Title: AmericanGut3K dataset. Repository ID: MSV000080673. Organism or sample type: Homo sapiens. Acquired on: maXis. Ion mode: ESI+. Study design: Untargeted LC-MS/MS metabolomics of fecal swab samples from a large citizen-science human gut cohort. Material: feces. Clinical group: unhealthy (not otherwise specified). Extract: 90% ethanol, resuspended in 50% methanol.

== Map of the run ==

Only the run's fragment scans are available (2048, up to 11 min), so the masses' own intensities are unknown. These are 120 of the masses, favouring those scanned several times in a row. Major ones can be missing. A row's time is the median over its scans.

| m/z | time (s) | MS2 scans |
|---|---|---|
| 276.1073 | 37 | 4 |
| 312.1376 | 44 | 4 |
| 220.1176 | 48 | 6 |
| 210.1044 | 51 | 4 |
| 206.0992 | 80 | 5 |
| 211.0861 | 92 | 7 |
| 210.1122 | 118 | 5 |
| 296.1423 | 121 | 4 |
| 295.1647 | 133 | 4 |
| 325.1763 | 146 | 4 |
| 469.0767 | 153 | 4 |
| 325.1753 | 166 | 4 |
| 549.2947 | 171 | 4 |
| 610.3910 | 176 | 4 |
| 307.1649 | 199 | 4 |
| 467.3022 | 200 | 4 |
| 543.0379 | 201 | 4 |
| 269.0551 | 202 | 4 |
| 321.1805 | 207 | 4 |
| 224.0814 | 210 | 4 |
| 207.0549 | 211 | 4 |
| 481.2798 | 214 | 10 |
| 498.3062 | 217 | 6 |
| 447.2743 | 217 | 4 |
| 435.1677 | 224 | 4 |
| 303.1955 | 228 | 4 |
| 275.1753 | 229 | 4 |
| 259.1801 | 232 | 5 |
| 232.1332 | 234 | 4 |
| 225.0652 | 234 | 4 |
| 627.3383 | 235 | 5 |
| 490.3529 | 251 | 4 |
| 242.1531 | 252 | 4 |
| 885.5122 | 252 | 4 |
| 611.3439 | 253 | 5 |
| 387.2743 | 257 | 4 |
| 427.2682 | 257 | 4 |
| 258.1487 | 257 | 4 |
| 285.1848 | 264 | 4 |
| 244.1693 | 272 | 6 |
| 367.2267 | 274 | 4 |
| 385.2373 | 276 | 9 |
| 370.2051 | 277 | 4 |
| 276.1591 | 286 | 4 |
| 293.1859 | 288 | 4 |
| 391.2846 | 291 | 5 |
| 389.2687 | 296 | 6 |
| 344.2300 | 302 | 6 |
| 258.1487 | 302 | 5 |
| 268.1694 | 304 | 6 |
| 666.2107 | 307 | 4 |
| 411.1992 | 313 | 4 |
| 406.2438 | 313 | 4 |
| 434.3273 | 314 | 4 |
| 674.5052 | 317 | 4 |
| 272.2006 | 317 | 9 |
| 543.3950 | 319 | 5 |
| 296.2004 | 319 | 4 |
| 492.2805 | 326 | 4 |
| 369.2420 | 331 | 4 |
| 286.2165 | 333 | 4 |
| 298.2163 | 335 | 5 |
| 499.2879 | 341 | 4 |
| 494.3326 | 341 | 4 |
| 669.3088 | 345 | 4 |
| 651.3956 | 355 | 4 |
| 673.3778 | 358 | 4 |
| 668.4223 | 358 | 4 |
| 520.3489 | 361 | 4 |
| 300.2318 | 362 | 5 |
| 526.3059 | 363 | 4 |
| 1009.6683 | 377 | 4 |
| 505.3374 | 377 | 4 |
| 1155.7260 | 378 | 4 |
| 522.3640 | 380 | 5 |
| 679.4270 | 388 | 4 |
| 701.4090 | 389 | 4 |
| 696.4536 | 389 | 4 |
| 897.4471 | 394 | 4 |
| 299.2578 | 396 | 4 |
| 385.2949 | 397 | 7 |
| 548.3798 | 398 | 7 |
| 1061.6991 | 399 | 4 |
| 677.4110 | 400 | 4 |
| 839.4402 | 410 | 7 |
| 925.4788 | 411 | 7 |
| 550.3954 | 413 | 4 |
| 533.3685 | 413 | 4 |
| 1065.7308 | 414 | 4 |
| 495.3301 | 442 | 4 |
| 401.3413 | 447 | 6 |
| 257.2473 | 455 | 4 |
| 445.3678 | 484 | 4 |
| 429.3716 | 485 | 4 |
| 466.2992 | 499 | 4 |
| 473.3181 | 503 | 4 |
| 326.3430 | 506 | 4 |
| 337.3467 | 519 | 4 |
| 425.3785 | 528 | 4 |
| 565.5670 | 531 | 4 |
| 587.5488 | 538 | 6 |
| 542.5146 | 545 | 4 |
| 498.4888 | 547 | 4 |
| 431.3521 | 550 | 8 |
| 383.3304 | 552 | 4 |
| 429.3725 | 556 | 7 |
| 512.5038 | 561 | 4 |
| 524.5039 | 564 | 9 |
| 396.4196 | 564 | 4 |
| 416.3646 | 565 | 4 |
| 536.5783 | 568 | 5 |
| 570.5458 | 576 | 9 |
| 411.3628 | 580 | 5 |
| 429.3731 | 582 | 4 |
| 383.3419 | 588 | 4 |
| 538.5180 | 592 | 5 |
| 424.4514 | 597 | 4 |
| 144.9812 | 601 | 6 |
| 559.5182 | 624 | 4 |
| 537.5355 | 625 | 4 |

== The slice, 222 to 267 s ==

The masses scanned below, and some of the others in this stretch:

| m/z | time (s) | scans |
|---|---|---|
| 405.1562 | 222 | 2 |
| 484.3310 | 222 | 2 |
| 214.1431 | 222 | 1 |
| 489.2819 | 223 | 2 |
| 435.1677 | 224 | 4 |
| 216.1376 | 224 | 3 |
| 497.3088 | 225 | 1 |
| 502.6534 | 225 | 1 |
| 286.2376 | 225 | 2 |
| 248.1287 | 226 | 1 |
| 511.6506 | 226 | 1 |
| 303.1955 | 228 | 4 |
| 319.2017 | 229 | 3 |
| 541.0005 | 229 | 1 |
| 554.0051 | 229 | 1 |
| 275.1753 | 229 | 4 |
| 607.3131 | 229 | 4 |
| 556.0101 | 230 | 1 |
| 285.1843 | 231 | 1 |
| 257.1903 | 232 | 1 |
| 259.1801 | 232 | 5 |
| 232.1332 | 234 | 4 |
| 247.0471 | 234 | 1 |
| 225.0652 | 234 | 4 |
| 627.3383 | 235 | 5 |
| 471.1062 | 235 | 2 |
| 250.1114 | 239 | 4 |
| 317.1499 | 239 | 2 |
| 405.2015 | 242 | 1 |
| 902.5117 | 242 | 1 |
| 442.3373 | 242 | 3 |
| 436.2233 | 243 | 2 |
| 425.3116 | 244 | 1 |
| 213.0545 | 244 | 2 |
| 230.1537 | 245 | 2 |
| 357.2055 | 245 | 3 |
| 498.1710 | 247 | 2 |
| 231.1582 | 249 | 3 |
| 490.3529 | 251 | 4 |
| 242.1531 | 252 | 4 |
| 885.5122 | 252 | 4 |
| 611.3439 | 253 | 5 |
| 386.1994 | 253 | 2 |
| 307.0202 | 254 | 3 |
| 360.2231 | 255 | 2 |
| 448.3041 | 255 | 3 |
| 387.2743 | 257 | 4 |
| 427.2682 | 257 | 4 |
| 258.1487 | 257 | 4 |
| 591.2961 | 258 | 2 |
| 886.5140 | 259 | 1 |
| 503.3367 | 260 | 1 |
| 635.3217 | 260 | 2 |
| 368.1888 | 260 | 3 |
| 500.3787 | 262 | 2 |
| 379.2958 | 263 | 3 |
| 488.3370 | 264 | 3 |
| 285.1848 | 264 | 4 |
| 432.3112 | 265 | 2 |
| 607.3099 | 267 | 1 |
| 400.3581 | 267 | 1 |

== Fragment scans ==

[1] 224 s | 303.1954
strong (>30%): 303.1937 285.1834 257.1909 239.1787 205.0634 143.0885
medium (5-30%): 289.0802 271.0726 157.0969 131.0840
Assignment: Ion formula C19H27O3+; adduct and structure open. Much of the strong signal is not assigned to this ion.

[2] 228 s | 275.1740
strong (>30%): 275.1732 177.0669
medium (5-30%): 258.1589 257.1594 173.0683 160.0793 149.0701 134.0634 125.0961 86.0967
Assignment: By mass alone: 125.0961 C8H13O+, 86.0967 C5H12N+.

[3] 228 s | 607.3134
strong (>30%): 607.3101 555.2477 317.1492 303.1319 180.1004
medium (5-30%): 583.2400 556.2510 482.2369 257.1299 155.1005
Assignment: C33H43N4O7+; most likely C33H42N4O7 as [M+H]+. No structure assigned. Estimated probability 0.78. Likely class: Tetrapyrroles and derivatives. A better scan would help confirm this.
Fragment ions: 607.3101 precursor; 317.1492 C17H21N2O4+; 303.1319 C13H21NO7+•; 180.1004 C8H12N4O+•

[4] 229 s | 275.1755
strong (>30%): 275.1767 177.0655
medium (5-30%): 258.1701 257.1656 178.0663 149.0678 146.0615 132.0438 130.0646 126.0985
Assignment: Mass differences fit H2O to 257.1656. Candidate ion formulas, none certain: C16H23N2O2+, score 0.67. If right, neutral C16H22N2O2, [M+H]+. If C16H23N2O2+: assigned ions: 177.0655 C9H9N2O2+, 132.0438 C8H6NO+, 130.0646 C9H8N+.

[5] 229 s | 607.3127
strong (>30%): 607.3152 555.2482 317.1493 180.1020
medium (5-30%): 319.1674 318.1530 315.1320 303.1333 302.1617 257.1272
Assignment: Ion formula probably C33H43N4O7+. Estimated probability 0.58. Likely class: Tetrapyrroles and derivatives.
Fragment ions: 607.3152 precursor; 317.1493 C17H21N2O4+; 315.1320 C17H19N2O4+; 303.1333 C16H19N2O4+; 302.1617 C17H22N2O3+•; 257.1272 C15H17N2O2+; 180.1020 C10H14NO2+

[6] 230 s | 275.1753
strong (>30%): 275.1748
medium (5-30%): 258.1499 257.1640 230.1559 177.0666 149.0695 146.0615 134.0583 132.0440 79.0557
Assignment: Ion formula probably C16H23N2O2+.

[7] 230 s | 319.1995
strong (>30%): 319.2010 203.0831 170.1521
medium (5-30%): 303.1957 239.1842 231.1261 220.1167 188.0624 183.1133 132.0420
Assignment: Unknown.

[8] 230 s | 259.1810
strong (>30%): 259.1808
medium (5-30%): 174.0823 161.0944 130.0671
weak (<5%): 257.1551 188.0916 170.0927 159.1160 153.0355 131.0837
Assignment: Ion formula probably C16H23N2O+. A better scan would help confirm this.

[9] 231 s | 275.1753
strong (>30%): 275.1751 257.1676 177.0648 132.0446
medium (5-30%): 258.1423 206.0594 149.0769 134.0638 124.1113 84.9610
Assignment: C16H23N2O2+; most likely C16H22N2O2 as [M+H]+. No structure assigned.

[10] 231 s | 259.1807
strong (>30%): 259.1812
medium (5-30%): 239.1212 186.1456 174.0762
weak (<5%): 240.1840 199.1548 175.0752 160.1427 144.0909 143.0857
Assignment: Ion formula probably C16H23N2O+. A better scan would help confirm this.

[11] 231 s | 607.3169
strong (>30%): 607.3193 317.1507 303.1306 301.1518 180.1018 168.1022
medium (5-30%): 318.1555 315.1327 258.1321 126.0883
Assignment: By mass alone: 168.1022 C9H14NO2+.

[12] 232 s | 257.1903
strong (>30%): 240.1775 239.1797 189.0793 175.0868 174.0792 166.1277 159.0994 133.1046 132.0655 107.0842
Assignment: Mass differences fit H2O to 239.1797, C3H9NO2 to 166.1277.

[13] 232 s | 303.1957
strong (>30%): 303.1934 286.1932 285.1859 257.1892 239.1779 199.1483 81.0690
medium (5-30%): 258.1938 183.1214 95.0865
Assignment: Ion formula C19H27O3+; adduct and structure open.

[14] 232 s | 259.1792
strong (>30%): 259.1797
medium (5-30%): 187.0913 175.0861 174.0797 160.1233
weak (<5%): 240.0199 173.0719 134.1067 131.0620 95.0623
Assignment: Ion formula C16H23N2O+; adduct and structure open. A better scan would help confirm this.

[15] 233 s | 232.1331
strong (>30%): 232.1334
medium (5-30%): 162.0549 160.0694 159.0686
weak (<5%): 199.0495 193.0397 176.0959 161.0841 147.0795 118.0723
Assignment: Ion formula C14H18NO2+; adduct and structure open. A better scan would help confirm this.

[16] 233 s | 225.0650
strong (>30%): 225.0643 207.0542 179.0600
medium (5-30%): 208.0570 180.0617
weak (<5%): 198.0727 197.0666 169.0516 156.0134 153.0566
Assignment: [M+H]+ of C13H8N2O2, probably phenazine-1-carboxylic acid, O=C(O)c1cccc2nc3ccccc3nc12. Estimated probability 0.84. Likely class: Diazanaphthalenes. A better scan would help confirm this.
Candidates for C13H8N2O2 [M+H]+, with the chance of each: phenazine-1-carboxylic acid, O=C(O)c1cccc2nc3ccccc3nc12, p=0.84; other, p=0.16
Fragment ions: 225.0643 precursor; 207.0542 C13H7N2O+; 179.0600 C12H7N2+

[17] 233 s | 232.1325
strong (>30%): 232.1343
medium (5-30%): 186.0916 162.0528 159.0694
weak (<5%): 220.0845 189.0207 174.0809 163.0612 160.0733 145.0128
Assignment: Ion formula C14H18NO2+; adduct and structure open. A better scan would help confirm this.

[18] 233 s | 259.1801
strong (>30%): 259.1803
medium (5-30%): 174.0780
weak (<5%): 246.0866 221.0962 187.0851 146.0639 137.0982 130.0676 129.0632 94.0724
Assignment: C16H23N2O+; most likely C16H22N2O as [M+H]+. No structure assigned.

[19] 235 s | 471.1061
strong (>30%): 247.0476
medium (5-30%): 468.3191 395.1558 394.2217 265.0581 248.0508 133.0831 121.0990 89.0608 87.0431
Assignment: Comes out with scan 16, and together they fit one molecule, C13H8N2O2, as [M+H]+ there and [2M+Na]+ here. [2M+Na]+ of C13H8N2O2, probably phenazine-1-carboxylic acid, O=C(O)c1cccc2nc3ccccc3nc12. Estimated probability 0.89. Likely class: Diazanaphthalenes. This ion alone may not settle the call.
Fragment ions: 247.0476 C13H8N2NaO2+

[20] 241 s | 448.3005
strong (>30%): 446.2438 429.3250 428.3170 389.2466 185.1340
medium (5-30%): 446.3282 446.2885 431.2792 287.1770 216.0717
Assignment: No confident match or formula.

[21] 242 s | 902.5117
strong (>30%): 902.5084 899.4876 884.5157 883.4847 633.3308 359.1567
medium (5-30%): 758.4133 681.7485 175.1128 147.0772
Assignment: Unknown.

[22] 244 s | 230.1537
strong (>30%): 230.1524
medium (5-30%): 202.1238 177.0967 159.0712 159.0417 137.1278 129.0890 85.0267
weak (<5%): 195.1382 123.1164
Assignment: Ion formula C15H20NO+; adduct and structure open. A better scan would help confirm this.

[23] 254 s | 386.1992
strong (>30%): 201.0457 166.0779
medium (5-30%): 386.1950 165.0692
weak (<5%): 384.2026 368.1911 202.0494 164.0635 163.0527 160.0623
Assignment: C22H29ClN3O+; most likely C22H28ClN3O as [M+H]+. No structure assigned. Estimated probability 0.78. Likely class: Benzene and substituted derivatives.
Fragment ions: 386.1950 precursor; 201.0457 C13H10Cl+; 166.0779 C13H10+•; 165.0692 C13H9+

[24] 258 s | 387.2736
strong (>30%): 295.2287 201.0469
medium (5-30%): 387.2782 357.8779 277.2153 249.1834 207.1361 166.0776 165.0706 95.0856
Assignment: Ion formula C21H39O6+; adduct and structure open. A better scan would help confirm this.

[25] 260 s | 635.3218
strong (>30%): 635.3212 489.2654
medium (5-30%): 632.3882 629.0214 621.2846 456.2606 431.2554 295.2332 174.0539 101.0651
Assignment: Mass differences fit C6H10O4 to 489.2654.

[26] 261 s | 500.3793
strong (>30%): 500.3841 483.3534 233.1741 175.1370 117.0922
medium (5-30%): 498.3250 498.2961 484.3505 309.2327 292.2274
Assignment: Mass differences fit NH3 to 483.3534.

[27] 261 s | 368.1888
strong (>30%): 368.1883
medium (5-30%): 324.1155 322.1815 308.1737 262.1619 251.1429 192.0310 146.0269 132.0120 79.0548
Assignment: Ion formula probably C19H30NO4S+.

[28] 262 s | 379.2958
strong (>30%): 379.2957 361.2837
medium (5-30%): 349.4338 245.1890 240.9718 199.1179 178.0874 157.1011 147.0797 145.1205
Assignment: Ion formula probably C22H39N2O3+. A better scan would help confirm this. Estimated probability 0.80.
Fragment ions: 379.2957 precursor; 361.2837 C22H37N2O2+; 245.1890 C17H25O+; 157.1011 C12H13+; 147.0797 C10H11O+

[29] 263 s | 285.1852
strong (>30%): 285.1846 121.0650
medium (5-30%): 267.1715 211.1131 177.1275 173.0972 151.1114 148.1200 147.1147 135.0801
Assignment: Tentatively Androsta-1,4-Dien-3,17-Dione, CC12C=CC(=O)C=C1CCC1C2CCC2(C)C(=O)CCC12 or a related isomer (C19H24O2, [M+H]+). A better scan would help confirm this. Estimated probability 0.64.
Candidates for C19H24O2 [M+H]+, with the chance of each: Androsta-1,4-Dien-3,17-Dione, CC12C=CC(=O)C=C1CCC1C2CCC2(C)C(=O)CCC12, p=0.32; CC12C=CC(=O)C=C1CCC1C2CCC2(C)C(O)=CCC12, p=0.13; CC12CCC3C(CCC4=CC(=O)C=CC43C)C1CC(=O)C2, p=0.08; CC12C=CC(=O)C=C1CCC1C3CC=CC3(CO)CCC12, p=0.08; other, p=0.39
Fragment ions: 285.1846 precursor; 177.1275 C12H17O+; 151.1114 C10H15O+; 135.0801 C9H11O+; 121.0650 C8H9O+

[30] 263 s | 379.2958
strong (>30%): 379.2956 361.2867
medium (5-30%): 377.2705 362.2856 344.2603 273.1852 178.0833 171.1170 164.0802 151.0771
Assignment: Ion formula probably C22H39N2O3+. A better scan would help confirm this.

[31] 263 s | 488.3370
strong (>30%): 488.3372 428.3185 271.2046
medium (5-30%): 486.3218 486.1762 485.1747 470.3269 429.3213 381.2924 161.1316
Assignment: Ion formula probably C29H46NO5+.

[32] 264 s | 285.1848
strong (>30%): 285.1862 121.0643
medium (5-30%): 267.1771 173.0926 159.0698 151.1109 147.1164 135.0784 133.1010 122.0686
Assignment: Tentatively Androsta-1,4-Dien-3,17-Dione, CC12C=CC(=O)C=C1CCC1C2CCC2(C)C(=O)CCC12 or a related isomer (C19H24O2, [M+H]+). A better scan would help confirm this. Estimated probability 0.66.
Candidates, with the chance of each: Androsta-1,4-Dien-3,17-Dione, CC12C=CC(=O)C=C1CCC1C2CCC2(C)C(=O)CCC12 as [M+H]+, p=0.31; CC12CCC3C(CCC4=CC(=O)C=CC43C)C1CC(=O)C2 as [M+H]+, p=0.17; CC12C=CC(=O)C=C1CCC1C2CCC2(C)C(O)CCC12O as [M+H-H2O]+, p=0.14; CC12C=CC(=O)C=C1CCC1C2CCC2(C)C(O)CC(O)C12 as [M+H-H2O]+ (in silico), p=0.03; other, p=0.35
Fragment ions: 285.1862 precursor; 151.1109 C10H15O+; 147.1164 C11H15+; 133.1010 C10H13+; 121.0643 C8H9O+

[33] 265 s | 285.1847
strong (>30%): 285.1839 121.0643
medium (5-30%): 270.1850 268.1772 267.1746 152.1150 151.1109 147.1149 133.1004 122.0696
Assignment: Tentatively Androsta-1,4-Dien-3,17-Dione, CC12C=CC(=O)C=C1CCC1C2CCC2(C)C(=O)CCC12 or a related isomer (C19H24O2, [M+H]+). A better scan would help confirm this. Estimated probability 0.65.
Candidates for C19H24O2 [M+H]+, with the chance of each: Androsta-1,4-Dien-3,17-Dione, CC12C=CC(=O)C=C1CCC1C2CCC2(C)C(=O)CCC12, p=0.32; CC12C=CC(=O)C=C1CCC1C2CCC2(C)C(O)=CCC12, p=0.13; CC12CCC3C(CCC4=CC(=O)C=CC43C)C1CC(=O)C2, p=0.08; CC12C=CC(=O)C=C1CCC1C3CC=CC3(CO)CCC12, p=0.08; other, p=0.39
Fragment ions: 285.1839 precursor; 267.1746 C19H23O+; 151.1109 C10H15O+; 133.1004 C10H13+; 121.0643 C8H9O+

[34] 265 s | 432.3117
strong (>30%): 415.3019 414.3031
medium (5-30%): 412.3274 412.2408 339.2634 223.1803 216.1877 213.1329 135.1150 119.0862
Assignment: Ion formula probably C26H42NO4+. Much of the strong signal is not assigned to this ion.

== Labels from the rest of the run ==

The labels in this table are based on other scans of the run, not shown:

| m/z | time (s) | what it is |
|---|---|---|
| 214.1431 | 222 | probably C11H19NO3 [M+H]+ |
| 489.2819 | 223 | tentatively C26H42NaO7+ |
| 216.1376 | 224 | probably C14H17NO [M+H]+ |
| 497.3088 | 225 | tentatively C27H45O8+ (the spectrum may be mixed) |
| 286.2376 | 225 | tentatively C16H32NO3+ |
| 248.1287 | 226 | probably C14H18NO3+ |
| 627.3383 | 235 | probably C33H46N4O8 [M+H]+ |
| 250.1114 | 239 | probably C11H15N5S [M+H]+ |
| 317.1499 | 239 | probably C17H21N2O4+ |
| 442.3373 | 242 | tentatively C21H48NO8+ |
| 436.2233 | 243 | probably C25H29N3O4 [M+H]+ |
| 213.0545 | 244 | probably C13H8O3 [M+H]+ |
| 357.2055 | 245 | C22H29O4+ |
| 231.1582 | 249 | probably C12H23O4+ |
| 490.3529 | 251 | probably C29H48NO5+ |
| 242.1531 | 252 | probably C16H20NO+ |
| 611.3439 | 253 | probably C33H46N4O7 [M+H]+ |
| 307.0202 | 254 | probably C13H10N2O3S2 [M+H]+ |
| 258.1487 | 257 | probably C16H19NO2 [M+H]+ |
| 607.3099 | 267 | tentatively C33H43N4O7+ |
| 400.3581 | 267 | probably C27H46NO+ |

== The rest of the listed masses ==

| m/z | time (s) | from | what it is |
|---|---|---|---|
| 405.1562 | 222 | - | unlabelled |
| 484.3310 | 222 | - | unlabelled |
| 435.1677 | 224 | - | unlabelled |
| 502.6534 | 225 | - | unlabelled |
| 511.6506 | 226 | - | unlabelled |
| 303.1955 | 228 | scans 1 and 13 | probably C19H27O3+ (the spectrum may be mixed) |
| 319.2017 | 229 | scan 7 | unlabelled |
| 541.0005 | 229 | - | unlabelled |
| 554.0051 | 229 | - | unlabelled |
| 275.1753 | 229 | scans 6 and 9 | probably C16H22N2O2 [M+H]+ |
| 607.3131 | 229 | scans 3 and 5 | probably C33H42N4O7 [M+H]+ |
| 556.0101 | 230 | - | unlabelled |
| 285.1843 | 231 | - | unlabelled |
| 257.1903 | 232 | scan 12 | unlabelled |
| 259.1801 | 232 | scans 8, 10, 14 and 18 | probably C16H22N2O [M+H]+ |
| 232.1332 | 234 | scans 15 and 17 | probably C14H18NO2+ |
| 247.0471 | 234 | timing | probably [M+Na]+ of the molecule that gives 225.0652 (likely phenazine-1-carboxylic acid) |
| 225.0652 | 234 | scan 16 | likely phenazine-1-carboxylic acid, C13H8N2O2 [M+H]+ |
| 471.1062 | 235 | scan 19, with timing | probably [2M+Na]+ of the molecule that gives 225.0652 (likely phenazine-1-carboxylic acid) |
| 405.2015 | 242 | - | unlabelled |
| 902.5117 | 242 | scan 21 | unlabelled |
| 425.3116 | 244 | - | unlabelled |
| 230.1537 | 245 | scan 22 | probably C15H20NO+ |
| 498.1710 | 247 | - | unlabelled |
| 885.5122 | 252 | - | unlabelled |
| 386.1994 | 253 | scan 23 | probably C22H28ClN3O [M+H]+ |
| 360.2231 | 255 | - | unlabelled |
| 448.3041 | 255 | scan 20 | unlabelled |
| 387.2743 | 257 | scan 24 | probably C21H39O6+ |
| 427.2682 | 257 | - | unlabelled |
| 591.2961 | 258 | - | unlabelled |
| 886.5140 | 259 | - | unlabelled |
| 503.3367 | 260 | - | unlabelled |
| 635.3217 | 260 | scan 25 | unlabelled |
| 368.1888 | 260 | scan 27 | tentatively C19H30NO4S+ |
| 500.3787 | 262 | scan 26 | unlabelled |
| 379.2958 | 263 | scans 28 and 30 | tentatively C22H39N2O3+ |
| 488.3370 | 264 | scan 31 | tentatively C29H46NO5+ |
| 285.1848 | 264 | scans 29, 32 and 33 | tentatively Androsta-1,4-Dien-3,17-Dione or an isomer, C19H24O2 [M+H]+ |
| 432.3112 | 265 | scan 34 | tentatively C26H42NO4+ (the spectrum may be mixed) |

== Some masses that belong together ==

- At 234 s, 3 masses probably come from one molecule, likely phenazine-1-carboxylic acid (C13H8N2O2): 225.0652 [M+H]+, 247.0471 [M+Na]+ and 471.1062 [2M+Na]+.